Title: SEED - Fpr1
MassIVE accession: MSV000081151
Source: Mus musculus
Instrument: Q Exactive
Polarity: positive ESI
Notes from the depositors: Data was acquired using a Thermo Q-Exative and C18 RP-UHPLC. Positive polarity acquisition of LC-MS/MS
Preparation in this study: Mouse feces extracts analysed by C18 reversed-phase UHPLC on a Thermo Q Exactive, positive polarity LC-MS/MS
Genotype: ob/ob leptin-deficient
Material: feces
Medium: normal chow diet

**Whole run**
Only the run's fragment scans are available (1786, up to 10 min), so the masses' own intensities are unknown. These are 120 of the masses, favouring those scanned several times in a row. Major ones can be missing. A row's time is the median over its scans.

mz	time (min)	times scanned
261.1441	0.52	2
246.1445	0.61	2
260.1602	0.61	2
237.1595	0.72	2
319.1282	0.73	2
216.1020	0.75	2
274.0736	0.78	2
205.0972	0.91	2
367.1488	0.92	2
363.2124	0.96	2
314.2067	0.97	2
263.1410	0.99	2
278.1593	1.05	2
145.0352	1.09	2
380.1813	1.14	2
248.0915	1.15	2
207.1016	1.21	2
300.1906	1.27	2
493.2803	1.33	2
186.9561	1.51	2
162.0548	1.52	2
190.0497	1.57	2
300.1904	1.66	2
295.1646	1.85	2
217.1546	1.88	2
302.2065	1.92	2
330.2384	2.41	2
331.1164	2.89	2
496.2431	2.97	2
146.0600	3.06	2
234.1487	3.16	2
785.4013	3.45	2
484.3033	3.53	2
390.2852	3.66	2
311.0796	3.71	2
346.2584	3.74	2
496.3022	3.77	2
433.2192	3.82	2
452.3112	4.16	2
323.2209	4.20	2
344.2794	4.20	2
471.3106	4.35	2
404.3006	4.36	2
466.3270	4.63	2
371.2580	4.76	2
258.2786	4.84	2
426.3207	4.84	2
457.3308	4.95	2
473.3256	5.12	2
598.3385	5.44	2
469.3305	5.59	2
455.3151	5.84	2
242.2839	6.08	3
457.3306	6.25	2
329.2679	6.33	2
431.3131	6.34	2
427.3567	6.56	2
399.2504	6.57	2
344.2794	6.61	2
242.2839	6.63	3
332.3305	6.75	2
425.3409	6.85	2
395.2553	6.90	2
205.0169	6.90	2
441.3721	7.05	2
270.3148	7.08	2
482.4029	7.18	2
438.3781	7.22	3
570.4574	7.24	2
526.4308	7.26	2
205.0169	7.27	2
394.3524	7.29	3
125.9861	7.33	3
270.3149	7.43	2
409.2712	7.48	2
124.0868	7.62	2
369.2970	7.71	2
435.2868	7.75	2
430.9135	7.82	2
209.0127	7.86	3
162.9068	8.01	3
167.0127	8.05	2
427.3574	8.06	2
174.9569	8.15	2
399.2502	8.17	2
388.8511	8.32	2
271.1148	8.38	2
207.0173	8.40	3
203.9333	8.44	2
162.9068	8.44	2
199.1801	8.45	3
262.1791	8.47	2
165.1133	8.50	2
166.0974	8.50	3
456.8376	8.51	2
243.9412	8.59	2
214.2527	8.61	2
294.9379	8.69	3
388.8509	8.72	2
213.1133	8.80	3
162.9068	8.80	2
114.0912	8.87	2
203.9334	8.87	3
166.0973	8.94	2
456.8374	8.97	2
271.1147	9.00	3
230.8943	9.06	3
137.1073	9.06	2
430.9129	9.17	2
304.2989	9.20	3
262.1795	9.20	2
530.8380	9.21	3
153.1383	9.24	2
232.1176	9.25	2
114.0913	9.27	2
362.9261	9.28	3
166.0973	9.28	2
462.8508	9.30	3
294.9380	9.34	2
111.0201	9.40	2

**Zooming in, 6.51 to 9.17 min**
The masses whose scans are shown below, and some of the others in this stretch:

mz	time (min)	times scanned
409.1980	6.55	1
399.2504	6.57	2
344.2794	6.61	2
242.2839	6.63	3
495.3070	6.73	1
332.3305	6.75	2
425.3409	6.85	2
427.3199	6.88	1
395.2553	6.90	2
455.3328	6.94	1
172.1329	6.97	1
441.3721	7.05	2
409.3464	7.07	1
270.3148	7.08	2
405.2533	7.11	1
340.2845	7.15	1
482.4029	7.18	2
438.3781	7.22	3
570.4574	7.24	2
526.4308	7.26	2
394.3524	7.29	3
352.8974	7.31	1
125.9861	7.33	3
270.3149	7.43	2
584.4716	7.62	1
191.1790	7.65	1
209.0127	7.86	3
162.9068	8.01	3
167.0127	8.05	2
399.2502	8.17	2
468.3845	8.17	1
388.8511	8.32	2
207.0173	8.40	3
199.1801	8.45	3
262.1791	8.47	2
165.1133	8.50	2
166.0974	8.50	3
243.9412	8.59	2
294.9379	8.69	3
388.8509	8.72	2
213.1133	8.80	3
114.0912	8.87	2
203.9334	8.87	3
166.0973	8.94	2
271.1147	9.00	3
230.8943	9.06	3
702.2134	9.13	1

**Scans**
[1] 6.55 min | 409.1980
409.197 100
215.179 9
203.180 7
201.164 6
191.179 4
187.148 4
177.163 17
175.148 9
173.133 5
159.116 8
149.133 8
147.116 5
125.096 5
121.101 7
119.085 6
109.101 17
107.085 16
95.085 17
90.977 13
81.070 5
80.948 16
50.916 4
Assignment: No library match. Formula candidates: C18H34O8P+, score 0.16. Low-mass fragments fit 173.133 C13H17+, 159.116 C12H15+, 149.133 C11H17+, 147.116 C11H15+, 125.096 C8H13O+, 121.101 C9H13+, 119.085 C9H11+, 109.101 C8H13+, 107.085 C8H11+, 95.085 C7H11+, 81.070 C6H9+.

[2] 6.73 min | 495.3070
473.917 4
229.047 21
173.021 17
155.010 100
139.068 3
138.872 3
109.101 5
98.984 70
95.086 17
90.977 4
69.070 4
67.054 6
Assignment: Ion C24H48O8P+, likely [M+H]+ of C24H47O8P; structure open. Class: Glycerophospholipids.
Peak formulas, by exact mass: 67.054 = C5H7+; 69.070 = C5H9+; 95.086 = C7H11+; 98.984 = H4O4P+; 109.101 = C8H13+; 155.010 = C3H8O5P+; 173.021 = C3H10O6P+; 229.047 = C6H14O7P+

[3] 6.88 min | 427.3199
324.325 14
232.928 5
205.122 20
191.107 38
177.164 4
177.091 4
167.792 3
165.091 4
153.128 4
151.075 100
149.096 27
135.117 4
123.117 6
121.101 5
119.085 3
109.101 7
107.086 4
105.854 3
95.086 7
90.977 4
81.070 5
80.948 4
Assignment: Composition C28H43O3+; not identified further. Class: Prenol lipids.
Structure candidates for C28H42O3 [M+H]+, most likely first: 0.17 13'-Hydroxy-gamma-tocotrienol, CC(=CCCC(C)=CCCC(C)=CCCC1(C)CCc2cc(O)c(C)c(C)c2O1)CO; 0.83 other
Peak formulas, by exact mass: 81.070 = C6H9+; 95.086 = C7H11+; 107.086 = C8H11+; 109.101 = C8H13+; 121.101 = C9H13+; 123.117 = C9H15+; 149.096 = C10H13O+; 151.075 = C9H11O2+; 153.128 = C10H17O+; 165.091 = C10H13O2+; 177.091 = C11H13O2+; 177.164 = C13H21+; 191.107 = C12H15O2+; 205.122 = C13H17O2+

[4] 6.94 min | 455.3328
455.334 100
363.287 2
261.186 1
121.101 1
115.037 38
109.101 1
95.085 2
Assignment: Ion C24H48NaO6+, likely [M+Na]+ of C24H48O6; structure open.
Peak formulas, by exact mass: 95.085 = C7H11+; 115.037 = C3H8NaO3+; 363.287 = C21H40NaO3+; 455.334 = C24H48NaO6+ precursor

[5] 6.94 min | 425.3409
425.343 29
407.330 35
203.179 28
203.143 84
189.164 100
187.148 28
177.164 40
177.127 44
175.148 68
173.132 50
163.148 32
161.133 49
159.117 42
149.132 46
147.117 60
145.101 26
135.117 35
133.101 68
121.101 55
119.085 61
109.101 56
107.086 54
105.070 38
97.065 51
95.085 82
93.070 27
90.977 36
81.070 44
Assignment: Composition C29H45O2+; not identified further.
Peak formulas, by exact mass: 81.070 = C6H9+; 93.070 = C7H9+; 95.085 = C7H11+; 97.065 = C6H9O+; 105.070 = C8H9+; 107.086 = C8H11+; 109.101 = C8H13+; 119.085 = C9H11+; 121.101 = C9H13+; 133.101 = C10H13+; 135.117 = C10H15+; 145.101 = C11H13+; 147.117 = C11H15+; 149.132 = C11H17+; 159.117 = C12H15+; 161.133 = C12H17+; 163.148 = C12H19+; 173.132 = C13H17+; 175.148 = C13H19+; 177.127 = C12H17O+; 177.164 = C13H21+; 187.148 = C14H19+; 189.164 = C14H21+; 203.143 = C14H19O+; 203.179 = C15H23+; 407.330 = C29H43O+; 425.343 = C29H45O2+ precursor

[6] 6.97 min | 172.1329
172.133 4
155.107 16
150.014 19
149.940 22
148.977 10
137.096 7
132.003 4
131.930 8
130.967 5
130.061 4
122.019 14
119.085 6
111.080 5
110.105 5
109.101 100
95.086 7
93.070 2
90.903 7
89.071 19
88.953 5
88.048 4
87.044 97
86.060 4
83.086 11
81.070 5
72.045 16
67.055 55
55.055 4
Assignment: Composition C9H18NO2+; not identified further. Possibly formed in the source.
Peak formulas, by exact mass: 67.055 = C5H7+; 81.070 = C6H9+; 83.086 = C6H11+; 87.044 = C4H7O2+; 95.086 = C7H11+; 109.101 = C8H13+; 111.080 = C7H11O+; 119.085 = C9H11+; 137.096 = C9H13O+; 155.107 = C9H15O2+; 172.133 = C9H18NO2+ precursor

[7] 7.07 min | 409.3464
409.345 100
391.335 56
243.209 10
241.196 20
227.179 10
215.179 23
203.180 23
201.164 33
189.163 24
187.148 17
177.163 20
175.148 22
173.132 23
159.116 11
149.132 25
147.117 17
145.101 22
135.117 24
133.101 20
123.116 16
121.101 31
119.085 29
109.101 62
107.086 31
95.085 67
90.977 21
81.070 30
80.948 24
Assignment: Composition C29H45O+; not identified further.
Peak formulas, by exact mass: 81.070 = C6H9+; 95.085 = C7H11+; 107.086 = C8H11+; 109.101 = C8H13+; 119.085 = C9H11+; 121.101 = C9H13+; 123.116 = C9H15+; 133.101 = C10H13+; 135.117 = C10H15+; 145.101 = C11H13+; 147.117 = C11H15+; 149.132 = C11H17+; 159.116 = C12H15+; 173.132 = C13H17+; 175.148 = C13H19+; 177.163 = C13H21+; 187.148 = C14H19+; 189.163 = C14H21+; 201.164 = C15H21+; 203.180 = C15H23+; 215.179 = C16H23+; 227.179 = C17H23+; 241.196 = C18H25+; 391.335 = C29H43+; 409.345 = C29H45O+ precursor

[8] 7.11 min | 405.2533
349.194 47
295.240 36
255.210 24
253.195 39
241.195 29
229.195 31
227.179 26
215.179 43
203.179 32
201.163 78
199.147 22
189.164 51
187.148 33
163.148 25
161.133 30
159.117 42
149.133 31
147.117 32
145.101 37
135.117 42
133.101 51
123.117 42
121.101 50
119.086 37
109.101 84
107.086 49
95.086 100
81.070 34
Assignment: Level 4: C26H32N2O2 | [M+H]+.
Peak formulas, by exact mass: 81.070 = C6H9+; 95.086 = C7H11+; 107.086 = C8H11+; 109.101 = C8H13+; 119.086 = C9H11+; 121.101 = C9H13+; 123.117 = C9H15+; 133.101 = C10H13+; 135.117 = C10H15+; 145.101 = C11H13+; 147.117 = C11H15+; 149.133 = C11H17+; 159.117 = C12H15+; 161.133 = C12H17+; 163.148 = C12H19+; 187.148 = C14H19+; 189.164 = C14H21+; 199.147 = C15H19+; 201.163 = C15H21+; 203.179 = C15H23+; 215.179 = C16H23+; 227.179 = C17H23+; 229.195 = C17H25+; 241.195 = C18H25+; 253.195 = C19H25+; 255.210 = C19H27+

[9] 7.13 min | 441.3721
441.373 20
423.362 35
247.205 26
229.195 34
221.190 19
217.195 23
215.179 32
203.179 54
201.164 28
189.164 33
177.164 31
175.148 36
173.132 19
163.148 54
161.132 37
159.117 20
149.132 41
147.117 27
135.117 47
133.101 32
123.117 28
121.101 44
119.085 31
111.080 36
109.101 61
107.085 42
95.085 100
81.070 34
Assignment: Composition C30H49O2+; not identified further. Class: Prenol lipids.
Peak formulas, by exact mass: 81.070 = C6H9+; 95.085 = C7H11+; 107.085 = C8H11+; 109.101 = C8H13+; 111.080 = C7H11O+; 119.085 = C9H11+; 121.101 = C9H13+; 123.117 = C9H15+; 133.101 = C10H13+; 135.117 = C10H15+; 147.117 = C11H15+; 149.132 = C11H17+; 159.117 = C12H15+; 161.132 = C12H17+; 163.148 = C12H19+; 173.132 = C13H17+; 175.148 = C13H19+; 177.164 = C13H21+; 189.164 = C14H21+; 201.164 = C15H21+; 203.179 = C15H23+; 215.179 = C16H23+; 217.195 = C16H25+; 221.190 = C15H25O+; 229.195 = C17H25+; 247.205 = C17H27O+; 423.362 = C30H47O+; 441.373 = C30H49O2+ precursor

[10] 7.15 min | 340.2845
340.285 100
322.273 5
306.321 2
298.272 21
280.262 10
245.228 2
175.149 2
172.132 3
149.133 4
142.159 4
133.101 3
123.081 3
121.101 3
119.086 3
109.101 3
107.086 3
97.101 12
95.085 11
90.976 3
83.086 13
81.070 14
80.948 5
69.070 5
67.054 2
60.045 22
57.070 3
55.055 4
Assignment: Composition C20H38NO3+; not identified further.
Peak formulas, by exact mass: 55.055 = C4H7+; 57.070 = C4H9+; 60.045 = C2H6NO+; 67.054 = C5H7+; 69.070 = C5H9+; 81.070 = C6H9+; 83.086 = C6H11+; 95.085 = C7H11+; 97.101 = C7H13+; 107.086 = C8H11+; 109.101 = C8H13+; 119.086 = C9H11+; 121.101 = C9H13+; 123.081 = C8H11O+; 133.101 = C10H13+; 142.159 = C9H20N+; 149.133 = C11H17+; 172.132 = C9H18NO2+; 280.262 = C18H34NO+; 322.273 = C20H36NO2+; 340.285 = C20H38NO3+ precursor

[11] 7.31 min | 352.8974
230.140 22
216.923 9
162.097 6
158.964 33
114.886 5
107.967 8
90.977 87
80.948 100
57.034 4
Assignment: Reads as inorganic or metal-containing ion.

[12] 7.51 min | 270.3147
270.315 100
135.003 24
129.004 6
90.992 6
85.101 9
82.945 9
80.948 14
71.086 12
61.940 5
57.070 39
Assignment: Composition C18H40N+; not identified further. A better scan would help confirm this.

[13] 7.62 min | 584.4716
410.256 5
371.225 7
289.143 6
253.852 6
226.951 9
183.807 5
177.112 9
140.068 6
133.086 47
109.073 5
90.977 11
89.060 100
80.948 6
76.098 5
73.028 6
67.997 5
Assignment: Tentatively CCCCCCCCCCCCCCOCCOCCOCCOCCOCCOCCOCCOCCO or a related isomer (C30H62O9, [M+NH4]+).
Peak formulas, by exact mass: 73.028 = C3H5O2+; 89.060 = C4H9O2+; 133.086 = C6H13O3+; 177.112 = C8H17O4+

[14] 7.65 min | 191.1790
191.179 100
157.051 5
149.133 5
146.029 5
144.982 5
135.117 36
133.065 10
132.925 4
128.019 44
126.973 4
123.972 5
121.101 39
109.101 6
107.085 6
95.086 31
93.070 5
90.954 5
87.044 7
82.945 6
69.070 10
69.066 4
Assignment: Composition C14H23+; not identified further.
Peak formulas, by exact mass: 69.070 = C5H9+; 93.070 = C7H9+; 95.086 = C7H11+; 107.085 = C8H11+; 109.101 = C8H13+; 121.101 = C9H13+; 135.117 = C10H15+; 149.133 = C11H17+; 191.179 = C14H23+ precursor

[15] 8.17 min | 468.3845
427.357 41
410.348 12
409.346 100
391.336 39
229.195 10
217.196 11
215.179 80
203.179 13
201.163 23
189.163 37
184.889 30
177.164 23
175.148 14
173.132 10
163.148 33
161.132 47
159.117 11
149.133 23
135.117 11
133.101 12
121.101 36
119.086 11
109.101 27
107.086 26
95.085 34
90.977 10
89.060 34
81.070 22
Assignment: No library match. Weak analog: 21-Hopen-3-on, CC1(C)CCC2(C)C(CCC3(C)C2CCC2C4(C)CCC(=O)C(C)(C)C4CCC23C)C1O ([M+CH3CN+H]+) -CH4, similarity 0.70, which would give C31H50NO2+. Formula candidates: C31H50NO2+, score 0.49. Low-mass fragments fit 173.132 C13H17+, 163.148 C12H19+, 161.132 C12H17+, 159.117 C12H15+, 149.133 C11H17+, 135.117 C10H15+, 133.101 C10H13+, 121.101 C9H13+, 119.086 C9H11+, 109.101 C8H13+, 107.086 C8H11+, 95.085 C7H11+, 89.060 C4H9O2+, 81.070 C6H9+. Possible markers: 89.060 (polyethylene glycol unit).

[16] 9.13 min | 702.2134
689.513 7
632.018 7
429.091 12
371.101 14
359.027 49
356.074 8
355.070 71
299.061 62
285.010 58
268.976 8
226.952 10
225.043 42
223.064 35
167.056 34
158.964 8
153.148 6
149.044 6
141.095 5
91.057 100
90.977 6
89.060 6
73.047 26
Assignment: Reads as siloxane background ion.

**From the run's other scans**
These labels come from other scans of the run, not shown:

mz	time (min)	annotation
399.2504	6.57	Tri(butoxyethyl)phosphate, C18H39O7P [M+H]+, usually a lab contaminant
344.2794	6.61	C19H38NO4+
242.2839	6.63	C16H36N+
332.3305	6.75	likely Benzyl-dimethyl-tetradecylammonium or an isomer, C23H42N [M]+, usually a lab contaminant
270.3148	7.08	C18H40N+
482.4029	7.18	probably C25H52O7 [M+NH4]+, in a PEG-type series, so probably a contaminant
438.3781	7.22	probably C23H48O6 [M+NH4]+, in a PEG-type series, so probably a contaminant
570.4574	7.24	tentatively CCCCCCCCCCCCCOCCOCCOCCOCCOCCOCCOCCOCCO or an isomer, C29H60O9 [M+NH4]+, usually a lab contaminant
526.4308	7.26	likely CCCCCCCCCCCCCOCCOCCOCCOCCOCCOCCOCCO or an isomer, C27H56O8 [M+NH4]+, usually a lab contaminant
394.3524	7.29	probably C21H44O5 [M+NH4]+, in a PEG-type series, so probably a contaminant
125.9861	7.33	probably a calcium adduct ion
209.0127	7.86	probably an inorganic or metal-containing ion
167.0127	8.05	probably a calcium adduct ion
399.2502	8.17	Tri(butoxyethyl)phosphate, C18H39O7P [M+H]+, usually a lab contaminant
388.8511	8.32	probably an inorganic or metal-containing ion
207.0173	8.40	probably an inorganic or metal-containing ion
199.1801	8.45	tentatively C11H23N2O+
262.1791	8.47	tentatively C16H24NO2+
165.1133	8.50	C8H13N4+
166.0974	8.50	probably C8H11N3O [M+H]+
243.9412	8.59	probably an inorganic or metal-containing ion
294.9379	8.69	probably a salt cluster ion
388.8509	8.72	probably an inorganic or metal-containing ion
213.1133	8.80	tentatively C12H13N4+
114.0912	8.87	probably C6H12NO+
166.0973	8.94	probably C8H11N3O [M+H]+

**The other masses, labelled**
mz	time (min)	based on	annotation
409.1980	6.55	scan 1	not assigned
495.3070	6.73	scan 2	probably C24H47O8P [M+H]+
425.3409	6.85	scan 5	C29H45O2+
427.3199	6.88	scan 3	C28H43O3+
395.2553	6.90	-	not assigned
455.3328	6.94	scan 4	probably C24H48O6 [M+Na]+
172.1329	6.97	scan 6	C9H18NO2+
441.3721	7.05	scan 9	C30H49O2+
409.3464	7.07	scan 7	C29H45O+
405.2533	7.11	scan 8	probably C26H32N2O2 [M+H]+
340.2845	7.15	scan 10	C20H38NO3+
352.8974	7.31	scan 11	probably an inorganic or metal-containing ion
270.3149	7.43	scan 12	probably C18H40N+
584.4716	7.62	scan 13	tentatively CCCCCCCCCCCCCCOCCOCCOCCOCCOCCOCCOCCOCCO or an isomer, C30H62O9 [M+NH4]+, usually a lab contaminant
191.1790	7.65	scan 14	C14H23+
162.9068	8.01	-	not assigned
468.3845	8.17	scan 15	not assigned
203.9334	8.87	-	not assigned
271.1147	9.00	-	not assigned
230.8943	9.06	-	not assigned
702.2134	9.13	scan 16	probably a siloxane background ion